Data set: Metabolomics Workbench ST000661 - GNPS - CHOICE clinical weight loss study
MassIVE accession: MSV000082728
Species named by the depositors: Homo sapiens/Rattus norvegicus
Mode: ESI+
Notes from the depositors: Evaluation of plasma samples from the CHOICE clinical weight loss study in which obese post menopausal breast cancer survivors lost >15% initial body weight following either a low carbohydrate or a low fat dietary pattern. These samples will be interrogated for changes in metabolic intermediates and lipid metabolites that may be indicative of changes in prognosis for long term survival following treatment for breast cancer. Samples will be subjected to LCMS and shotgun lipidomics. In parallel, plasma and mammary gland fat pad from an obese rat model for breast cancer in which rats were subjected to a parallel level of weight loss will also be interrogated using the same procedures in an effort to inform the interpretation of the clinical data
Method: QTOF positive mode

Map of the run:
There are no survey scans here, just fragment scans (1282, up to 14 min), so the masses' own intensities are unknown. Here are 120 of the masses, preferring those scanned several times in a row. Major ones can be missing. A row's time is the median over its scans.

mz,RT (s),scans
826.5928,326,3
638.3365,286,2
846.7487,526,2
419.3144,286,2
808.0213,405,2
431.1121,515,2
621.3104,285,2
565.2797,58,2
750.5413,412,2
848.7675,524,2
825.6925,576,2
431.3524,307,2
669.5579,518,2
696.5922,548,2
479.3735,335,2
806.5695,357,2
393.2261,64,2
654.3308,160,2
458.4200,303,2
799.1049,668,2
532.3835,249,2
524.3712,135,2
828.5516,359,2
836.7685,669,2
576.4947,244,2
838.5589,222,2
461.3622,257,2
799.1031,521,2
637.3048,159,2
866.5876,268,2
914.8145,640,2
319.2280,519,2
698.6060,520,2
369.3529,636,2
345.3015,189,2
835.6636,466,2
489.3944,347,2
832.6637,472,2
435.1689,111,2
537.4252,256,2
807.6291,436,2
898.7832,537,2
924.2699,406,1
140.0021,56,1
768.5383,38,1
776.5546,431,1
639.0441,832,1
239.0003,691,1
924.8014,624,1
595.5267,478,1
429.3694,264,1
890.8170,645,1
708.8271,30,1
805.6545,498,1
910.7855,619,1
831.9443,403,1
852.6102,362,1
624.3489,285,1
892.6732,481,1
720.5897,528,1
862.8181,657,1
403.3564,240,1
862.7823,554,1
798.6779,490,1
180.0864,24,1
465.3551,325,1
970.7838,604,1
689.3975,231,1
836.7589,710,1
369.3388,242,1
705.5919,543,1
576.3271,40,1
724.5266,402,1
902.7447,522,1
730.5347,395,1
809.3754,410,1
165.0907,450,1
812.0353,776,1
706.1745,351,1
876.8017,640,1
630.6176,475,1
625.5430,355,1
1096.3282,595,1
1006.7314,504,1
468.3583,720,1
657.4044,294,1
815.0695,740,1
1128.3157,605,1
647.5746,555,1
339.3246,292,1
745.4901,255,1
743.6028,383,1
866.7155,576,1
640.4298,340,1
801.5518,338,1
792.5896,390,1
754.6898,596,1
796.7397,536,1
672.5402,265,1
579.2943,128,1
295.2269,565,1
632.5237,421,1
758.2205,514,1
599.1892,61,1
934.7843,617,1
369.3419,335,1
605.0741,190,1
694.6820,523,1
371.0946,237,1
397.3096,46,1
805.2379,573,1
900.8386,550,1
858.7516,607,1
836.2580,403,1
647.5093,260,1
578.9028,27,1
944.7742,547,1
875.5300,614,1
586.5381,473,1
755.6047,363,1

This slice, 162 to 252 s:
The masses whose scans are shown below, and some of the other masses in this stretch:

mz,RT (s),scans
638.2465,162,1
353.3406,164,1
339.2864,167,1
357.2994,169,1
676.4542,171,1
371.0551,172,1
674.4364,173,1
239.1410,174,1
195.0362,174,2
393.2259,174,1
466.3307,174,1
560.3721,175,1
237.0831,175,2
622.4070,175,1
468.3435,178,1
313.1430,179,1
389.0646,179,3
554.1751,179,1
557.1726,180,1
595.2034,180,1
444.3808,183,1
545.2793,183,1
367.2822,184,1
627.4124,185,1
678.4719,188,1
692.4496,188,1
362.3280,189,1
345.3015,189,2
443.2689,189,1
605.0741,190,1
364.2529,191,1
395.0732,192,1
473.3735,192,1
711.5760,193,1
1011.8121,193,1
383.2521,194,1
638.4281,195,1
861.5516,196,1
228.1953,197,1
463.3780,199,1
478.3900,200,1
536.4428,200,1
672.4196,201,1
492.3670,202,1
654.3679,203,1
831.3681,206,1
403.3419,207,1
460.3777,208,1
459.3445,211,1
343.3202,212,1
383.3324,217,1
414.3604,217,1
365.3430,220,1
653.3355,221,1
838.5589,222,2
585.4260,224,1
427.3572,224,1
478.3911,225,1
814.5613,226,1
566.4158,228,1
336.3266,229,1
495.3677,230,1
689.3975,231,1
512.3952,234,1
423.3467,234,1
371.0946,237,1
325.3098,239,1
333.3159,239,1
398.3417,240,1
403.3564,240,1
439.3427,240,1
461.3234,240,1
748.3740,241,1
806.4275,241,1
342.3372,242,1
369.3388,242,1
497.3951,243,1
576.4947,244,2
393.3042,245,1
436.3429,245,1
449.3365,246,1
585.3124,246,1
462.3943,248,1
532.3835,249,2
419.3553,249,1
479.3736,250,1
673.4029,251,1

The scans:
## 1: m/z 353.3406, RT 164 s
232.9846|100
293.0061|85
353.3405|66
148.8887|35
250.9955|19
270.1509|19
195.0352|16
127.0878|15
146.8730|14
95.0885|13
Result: Small ions: 127.0878 C6H11N2O+.

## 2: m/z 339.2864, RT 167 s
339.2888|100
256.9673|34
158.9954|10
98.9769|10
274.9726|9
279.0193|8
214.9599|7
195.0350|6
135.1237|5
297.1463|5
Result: No annotation.

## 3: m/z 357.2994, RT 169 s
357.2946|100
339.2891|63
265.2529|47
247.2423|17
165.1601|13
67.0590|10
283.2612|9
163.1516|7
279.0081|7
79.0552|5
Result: Precursor loses H2O to 339.2891. Tentative formulas, best first: C21H41O4+, score 0.94. If right, neutral C21H40O4, [M+H]+. Assuming C21H41O4+: fragments: 339.2891 C21H39O3+, 265.2529 C18H33O+, 247.2423 C18H31+, 79.0552 C6H7+. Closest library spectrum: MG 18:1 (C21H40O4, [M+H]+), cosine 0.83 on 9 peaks; too weak to name it.

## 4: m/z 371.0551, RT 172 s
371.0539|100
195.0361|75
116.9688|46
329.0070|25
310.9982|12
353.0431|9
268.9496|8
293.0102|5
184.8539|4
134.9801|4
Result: Likely metal adduct ion.

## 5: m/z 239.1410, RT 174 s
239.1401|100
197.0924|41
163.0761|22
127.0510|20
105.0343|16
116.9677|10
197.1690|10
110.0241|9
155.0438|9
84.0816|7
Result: Small ions: 110.0241 C5H4NO2+, 84.0816 C5H10N+. Often a marker: 84.0816 (lysine or pipecolate immonium); isomers are possible.

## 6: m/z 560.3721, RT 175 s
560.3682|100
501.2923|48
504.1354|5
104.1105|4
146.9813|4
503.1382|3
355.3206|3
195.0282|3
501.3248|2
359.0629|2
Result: Ion formula probably C27H56NNaO7P+. Another ion of the same compound would help confirm this.

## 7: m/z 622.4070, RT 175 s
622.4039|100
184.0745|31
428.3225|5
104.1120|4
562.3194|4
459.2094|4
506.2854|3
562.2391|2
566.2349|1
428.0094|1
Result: Ion formula C31H61NO9P+; adduct and structure open. Likely class: Glycerophospholipids. A better scan would help confirm this.
Annotated peaks: 184.0745 C5H15NO4P+ | 506.2854 C24H45NO8P+ | 622.4039 C31H61NO9P+ (precursor)

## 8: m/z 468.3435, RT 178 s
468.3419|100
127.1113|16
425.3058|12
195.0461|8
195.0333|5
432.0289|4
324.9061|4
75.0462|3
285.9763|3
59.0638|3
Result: Ion formula C23H51NO6P+; adduct and structure open. A better scan would help confirm this.

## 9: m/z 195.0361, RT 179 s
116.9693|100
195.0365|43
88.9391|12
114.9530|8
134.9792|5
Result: Likely inorganic or metal-containing ion.

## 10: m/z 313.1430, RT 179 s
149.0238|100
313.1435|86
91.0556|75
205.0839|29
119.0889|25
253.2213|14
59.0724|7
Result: [M+H]+ of C19H20O4; probably Benzyl butyl phthalate, CCCCOC(=O)c1ccccc1C(=O)OCc1ccccc1 or a near isomer. Likely class: Benzene and substituted derivatives.
Possible structures for C19H20O4 [M+H]+ (probability): Benzyl butyl phthalate, CCCCOC(=O)c1ccccc1C(=O)OCc1ccccc1: 0.44 | something else: 0.56
Annotated peaks: 91.0556 C7H7+ | 149.0238 C8H5O3+ | 313.1435 C19H21O4+ (precursor)

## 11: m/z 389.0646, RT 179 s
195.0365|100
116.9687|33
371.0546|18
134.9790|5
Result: The ion at 195.0365 would be the monomer if this is a proton-bound dimer. Precursor loses H2O to 371.0546.

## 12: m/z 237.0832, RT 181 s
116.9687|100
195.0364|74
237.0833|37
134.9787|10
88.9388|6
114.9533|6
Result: Likely inorganic or metal-containing ion.

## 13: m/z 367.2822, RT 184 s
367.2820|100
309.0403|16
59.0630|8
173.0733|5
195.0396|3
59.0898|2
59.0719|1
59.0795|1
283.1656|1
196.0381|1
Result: Ion formula probably C20H40NaO4+. Another ion of the same compound would help confirm this.

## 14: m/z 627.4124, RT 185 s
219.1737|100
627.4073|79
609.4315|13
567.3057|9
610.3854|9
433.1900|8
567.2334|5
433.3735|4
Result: Tentative formulas, best first: C35H55N4O6+, score 0.10.

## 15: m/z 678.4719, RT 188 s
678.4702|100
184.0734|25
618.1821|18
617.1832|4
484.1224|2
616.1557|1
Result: Tentatively the lipid PC 27:1;O (C35H68NO9P, [M+H]+).
Annotated peaks: 184.0734 C5H15NO4P+ | 678.4702 C35H69NO9P+ (precursor)

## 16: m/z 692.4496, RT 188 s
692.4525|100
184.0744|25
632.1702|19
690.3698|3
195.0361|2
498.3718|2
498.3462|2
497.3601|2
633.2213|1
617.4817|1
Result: Ion formula probably C35H67NO10P+.
Annotated peaks: 184.0744 C5H15NO4P+ | 498.3462 C27H48NO7+ | 498.3718 C28H53NO4P+ | 692.4525 C35H67NO10P+ (precursor)

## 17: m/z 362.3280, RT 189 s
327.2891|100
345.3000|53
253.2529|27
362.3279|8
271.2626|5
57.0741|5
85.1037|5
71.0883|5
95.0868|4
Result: Likely the lipid MG 17:0 (C20H40O4, [M+NH4]+).
Annotated peaks: 95.0868 C7H11+ | 253.2529 C17H33O+ | 271.2626 C17H35O2+ | 327.2891 C20H39O3+ | 345.3000 C20H41O4+ | 362.3279 C20H44NO4+ (precursor)

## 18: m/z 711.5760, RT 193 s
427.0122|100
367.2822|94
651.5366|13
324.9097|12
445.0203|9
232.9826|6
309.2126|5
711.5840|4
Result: Elutes with scan 17, and the two masses fit one molecule, C20H40O4, as [M+NH4]+ there and [2M+Na]+ here. So this ion is probably C40H80NaO8+.

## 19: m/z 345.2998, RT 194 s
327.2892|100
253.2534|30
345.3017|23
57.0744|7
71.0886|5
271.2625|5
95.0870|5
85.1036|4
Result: Appears at about the same time as scan 17, and the two masses fit one molecule, C20H40O4, as [M+NH4]+ there and [M+H]+ here. Tentatively the lipid MG 17:0 (C20H40O4, [M+H]+).
Annotated peaks: 95.0870 C7H11+ | 253.2534 C17H33O+ | 271.2625 C17H35O2+ | 327.2892 C20H39O3+ | 345.3017 C20H41O4+ (precursor)

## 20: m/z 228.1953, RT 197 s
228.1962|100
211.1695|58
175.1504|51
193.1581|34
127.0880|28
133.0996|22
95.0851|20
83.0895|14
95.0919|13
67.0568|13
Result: Ion formula C13H26NO2+; adduct and structure open.

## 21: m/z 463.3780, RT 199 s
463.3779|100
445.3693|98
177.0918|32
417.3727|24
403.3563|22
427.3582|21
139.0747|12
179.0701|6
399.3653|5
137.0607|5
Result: C29H51O4+; most likely C29H50O4 as [M+H]+. No structure assigned.
Possible structures for C29H50O4 [M+H]+ (probability): CC1=C(C)C(=O)C2(CCC(C)(O)CCCC(C)CCCC(C)CCCC(C)C)OC2(C)C1=O: 0.12 | Alpha-Tocospiro A, CC(=O)C1(O)C(C)=C(C)C(=O)C12CCC(C)(CCCC(C)CCCC(C)CCCC(C)C)O2: 0.11 | CC1=C(CCC(C)(O)CCCC(C)CCCC(C)CCCC(C)C)C(=O)C2(C)OC2(C)C1=O: 0.11 | CC(=O)C12OC(C)(CCCC(C)CCCC(C)CCCC(C)C)CCC1(O)C(=O)C(C)=C2C: 0.05 | CC1=C2CCC(C)(CCCC(C)CCCC(C)CCCC(C)C)OC23OC3(C)C(C)(O)C1=O: 0.03 | something else: 0.58
Annotated peaks: 137.0607 C8H9O2+ | 139.0747 C8H11O2+ | 177.0918 C11H13O2+ | 179.0701 C10H11O3+ | 399.3653 C28H47O+ | 403.3563 C27H47O2+ | 417.3727 C28H49O2+ | 427.3582 C29H47O2+ | 445.3693 C29H49O3+ | 463.3779 C29H51O4+ (precursor)

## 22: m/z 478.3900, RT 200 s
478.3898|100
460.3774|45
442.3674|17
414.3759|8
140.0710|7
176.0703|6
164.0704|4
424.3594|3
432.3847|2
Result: Ion formula C29H52NO4+; adduct and structure open.
Annotated peaks: 140.0710 C7H10NO2+ | 164.0704 C9H10NO2+ | 176.0703 C10H10NO2+ | 414.3759 C28H48NO+ | 424.3594 C29H46NO+ | 432.3847 C28H50NO2+ | 442.3674 C29H48NO2+ | 460.3774 C29H50NO3+ | 478.3898 C29H52NO4+ (precursor)

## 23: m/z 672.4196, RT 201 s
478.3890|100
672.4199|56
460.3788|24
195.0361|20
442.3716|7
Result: Tentative formulas, best first: C33H64NNaO9P+, score 0.21.

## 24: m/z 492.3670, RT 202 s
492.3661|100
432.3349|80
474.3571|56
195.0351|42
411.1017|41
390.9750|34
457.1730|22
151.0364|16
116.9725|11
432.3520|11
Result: Ion formula probably C29H50NO5+. Some main peaks are unassigned, so the spectrum may be mixed.

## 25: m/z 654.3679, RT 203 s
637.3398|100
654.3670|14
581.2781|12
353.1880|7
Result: Tentative formulas, best first: C28H57NNaO14+, score 0.11.

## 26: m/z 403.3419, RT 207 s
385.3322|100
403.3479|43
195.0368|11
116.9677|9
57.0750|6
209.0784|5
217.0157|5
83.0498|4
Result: C23H47O5+; most likely C23H46O5 as [M+H]+. No structure assigned. Likely class: Fatty Acyls. A better scan would help confirm this.
Possible structures for C23H46O5 [M+H]+ (probability): [3-hydroxy-2,2-bis(hydroxymethyl)propyl] octadecanoate, CCCCCCCCCCCCCCCCCC(=O)OCC(CO)(CO)CO: 0.18 | CC(CCC(C(=O)OCC(CO)(CO)CO)C(C)CC(C)(C)C)CC(C)(C)C: 0.05 | something else: 0.77
Annotated peaks: 83.0498 C5H7O+ | 385.3322 C23H45O4+

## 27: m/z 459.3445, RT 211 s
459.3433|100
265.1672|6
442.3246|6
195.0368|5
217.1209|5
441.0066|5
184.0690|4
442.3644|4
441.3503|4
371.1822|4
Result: Ion formula probably C27H48NaO4+. Another ion of the same compound would help confirm this.

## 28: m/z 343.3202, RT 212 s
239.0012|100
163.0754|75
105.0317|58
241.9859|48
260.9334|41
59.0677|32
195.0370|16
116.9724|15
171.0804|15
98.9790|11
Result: Ion formula probably C21H43O3+. A better scan would help confirm this.

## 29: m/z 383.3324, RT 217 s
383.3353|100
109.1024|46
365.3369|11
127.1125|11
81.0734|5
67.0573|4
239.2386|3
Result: Small ions: 109.1024 C8H13+. Tentative formulas, best first: C27H43O+, score 0.43.

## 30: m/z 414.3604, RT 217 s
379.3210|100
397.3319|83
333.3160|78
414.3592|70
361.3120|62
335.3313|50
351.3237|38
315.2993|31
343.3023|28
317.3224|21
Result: C24H48NO4+; most likely C24H44O4 as [M+NH4]+. No structure assigned.
Annotated peaks: 317.3224 C23H41+ | 333.3160 C23H41O+ | 335.3313 C23H43O+ | 343.3023 C24H39O+ | 361.3120 C24H41O2+ | 379.3210 C24H43O3+ | 397.3319 C24H45O4+ | 414.3592 C24H48NO4+ (precursor)

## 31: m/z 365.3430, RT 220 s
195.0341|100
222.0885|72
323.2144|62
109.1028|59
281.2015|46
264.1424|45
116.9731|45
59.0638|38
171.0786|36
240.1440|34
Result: Ion formula probably C24H45O2+. A better scan would help confirm this.

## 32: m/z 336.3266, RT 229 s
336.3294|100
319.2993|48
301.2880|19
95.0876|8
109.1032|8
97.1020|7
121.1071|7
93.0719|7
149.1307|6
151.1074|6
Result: Ion formula C22H42NO+; adduct and structure open.
Annotated peaks: 97.1020 C7H13+ | 301.2880 C22H37+ | 319.2993 C22H39O+ | 336.3294 C22H42NO+ (precursor)

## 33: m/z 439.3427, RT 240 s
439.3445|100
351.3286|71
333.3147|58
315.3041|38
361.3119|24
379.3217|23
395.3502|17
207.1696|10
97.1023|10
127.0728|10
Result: C26H47O5+; most likely C26H46O5 as [M+H]+. No structure assigned.
Possible structures for C26H46O5 [M+H]+ (probability): CCCCCCCCCCCCCCCCCC=C1CC(CO)(COC(C)=O)OC1=O: 0.46 | something else: 0.54
Annotated peaks: 97.1023 C7H13+ | 315.3041 C23H39+ | 333.3147 C23H41O+ | 351.3286 C23H43O2+ | 361.3119 C24H41O2+ | 379.3217 C24H43O3+ | 395.3502 C25H47O3+ | 439.3445 C26H47O5+ (precursor)

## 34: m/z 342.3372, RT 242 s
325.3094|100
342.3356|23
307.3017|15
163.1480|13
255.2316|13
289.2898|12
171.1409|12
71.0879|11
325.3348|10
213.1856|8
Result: Ion formula probably C21H44NO2+.
Annotated peaks: 163.1480 C12H19+ | 213.1856 C13H25O2+ | 255.2316 C16H31O2+ | 289.2898 C21H37+ | 307.3017 C21H39O+ | 325.3094 C21H41O2+ | 342.3356 C21H44NO2+ (precursor)

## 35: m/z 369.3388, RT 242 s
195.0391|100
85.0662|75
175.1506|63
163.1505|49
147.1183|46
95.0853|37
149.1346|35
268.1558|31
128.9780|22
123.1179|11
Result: Small ions: 147.1183 C11H15+, 123.1179 C9H15+, 95.0853 C7H11+, 85.0662 C5H9O+.

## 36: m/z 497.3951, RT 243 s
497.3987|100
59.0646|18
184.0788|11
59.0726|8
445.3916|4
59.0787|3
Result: Ion formula probably C28H53N2O5+. A better scan would help confirm this.

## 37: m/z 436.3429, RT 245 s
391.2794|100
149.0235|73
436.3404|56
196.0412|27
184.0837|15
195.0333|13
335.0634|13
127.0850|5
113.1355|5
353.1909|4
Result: Ion formula C26H46NO4+; adduct and structure open. A better scan would help confirm this.

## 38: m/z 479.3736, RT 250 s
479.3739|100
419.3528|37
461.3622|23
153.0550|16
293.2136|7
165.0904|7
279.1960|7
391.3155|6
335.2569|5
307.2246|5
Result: C29H51O5+; most likely C29H50O5 as [M+H]+. No structure assigned.
Annotated peaks: 153.0550 C8H9O3+ | 165.0904 C10H13O2+ | 279.1960 C17H27O3+ | 293.2136 C18H29O3+ | 335.2569 C21H35O3+ | 419.3528 C27H47O3+ | 461.3622 C29H49O4+ | 479.3739 C29H51O5+ (precursor)

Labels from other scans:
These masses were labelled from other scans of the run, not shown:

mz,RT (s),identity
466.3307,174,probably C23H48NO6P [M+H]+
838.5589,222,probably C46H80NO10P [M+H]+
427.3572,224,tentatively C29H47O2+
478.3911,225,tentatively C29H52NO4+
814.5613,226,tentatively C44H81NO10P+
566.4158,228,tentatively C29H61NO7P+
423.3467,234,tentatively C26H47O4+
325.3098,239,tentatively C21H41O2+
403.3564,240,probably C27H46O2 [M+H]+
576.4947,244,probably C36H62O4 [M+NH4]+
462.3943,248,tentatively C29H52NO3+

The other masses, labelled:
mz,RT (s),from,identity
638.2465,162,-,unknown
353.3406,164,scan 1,unknown
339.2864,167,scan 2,unknown
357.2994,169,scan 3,unknown
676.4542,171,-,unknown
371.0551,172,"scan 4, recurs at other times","probably a metal adduct ion (perhaps background, or a peak's tail)"
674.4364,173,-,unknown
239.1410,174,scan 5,unknown
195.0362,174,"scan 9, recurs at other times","probably an inorganic or metal-containing ion (perhaps background, or a peak's tail)"
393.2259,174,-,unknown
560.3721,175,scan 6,tentatively C27H56NNaO7P+
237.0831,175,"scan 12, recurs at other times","probably an inorganic or metal-containing ion (perhaps background, or a peak's tail)"
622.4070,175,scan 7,probably C31H61NO9P+
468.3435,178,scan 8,probably C23H51NO6P+
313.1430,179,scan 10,"likely Benzyl butyl phthalate or an isomer, C19H20O4 [M+H]+, usually a lab contaminant"
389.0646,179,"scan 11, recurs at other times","unknown (perhaps background, or a peak's tail)"
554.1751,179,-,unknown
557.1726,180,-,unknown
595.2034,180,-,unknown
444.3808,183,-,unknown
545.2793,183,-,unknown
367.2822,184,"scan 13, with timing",probably [M+Na]+ of the molecule that gives 362.3280 (likely MG 17:0)
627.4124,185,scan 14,unknown
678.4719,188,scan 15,"tentatively PC 27:1;O, C35H68NO9P [M+H]+"
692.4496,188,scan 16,tentatively C35H67NO10P+
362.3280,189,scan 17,"likely MG 17:0, C20H40O4 [M+NH4]+"
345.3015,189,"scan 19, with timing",probably [M+H]+ of the molecule that gives 362.3280 (likely MG 17:0)
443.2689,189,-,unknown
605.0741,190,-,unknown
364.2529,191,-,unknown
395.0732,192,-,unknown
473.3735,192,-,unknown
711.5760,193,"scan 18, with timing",probably [2M+Na]+ of the molecule that gives 362.3280 (likely MG 17:0)
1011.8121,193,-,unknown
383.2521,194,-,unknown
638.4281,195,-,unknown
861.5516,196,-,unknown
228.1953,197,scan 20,probably C13H26NO2+
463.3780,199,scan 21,probably C29H50O4 [M+H]+
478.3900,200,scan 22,C29H52NO4+
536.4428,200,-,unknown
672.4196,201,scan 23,unknown
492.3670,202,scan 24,tentatively C29H50NO5+ (the spectrum may be mixed)
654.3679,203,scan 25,unknown
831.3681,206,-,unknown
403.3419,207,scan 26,probably C23H46O5 [M+H]+
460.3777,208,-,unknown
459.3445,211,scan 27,tentatively C27H48NaO4+
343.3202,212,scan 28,tentatively C21H43O3+
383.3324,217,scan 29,unknown
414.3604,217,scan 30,probably C24H44O4 [M+NH4]+
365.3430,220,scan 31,tentatively C24H45O2+
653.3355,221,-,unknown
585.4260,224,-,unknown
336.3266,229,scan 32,C22H42NO+
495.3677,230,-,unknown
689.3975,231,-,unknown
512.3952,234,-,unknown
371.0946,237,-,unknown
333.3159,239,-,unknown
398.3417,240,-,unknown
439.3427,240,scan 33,probably C26H46O5 [M+H]+
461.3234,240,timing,probably [M+Na]+ of the molecule that gives 439.3427 (C26H46O5)
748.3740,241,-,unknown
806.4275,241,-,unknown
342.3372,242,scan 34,tentatively C21H44NO2+
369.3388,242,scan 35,unknown
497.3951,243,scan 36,tentatively C28H53N2O5+
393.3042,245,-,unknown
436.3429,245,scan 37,probably C26H46NO4+
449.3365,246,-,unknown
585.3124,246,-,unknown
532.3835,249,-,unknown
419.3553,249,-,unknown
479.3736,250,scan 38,probably C29H50O5 [M+H]+
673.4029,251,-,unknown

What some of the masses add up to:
- At 189 s, 4 masses probably come from one molecule, likely MG 17:0 (C20H40O4): 362.3280 [M+NH4]+, 345.3015 [M+H]+, 367.2822 [M+Na]+ and 711.5760 [2M+Na]+.
- At 240 s, 2 masses probably come from one molecule, C26H46O5: 439.3427 [M+H]+ and 461.3234 [M+Na]+.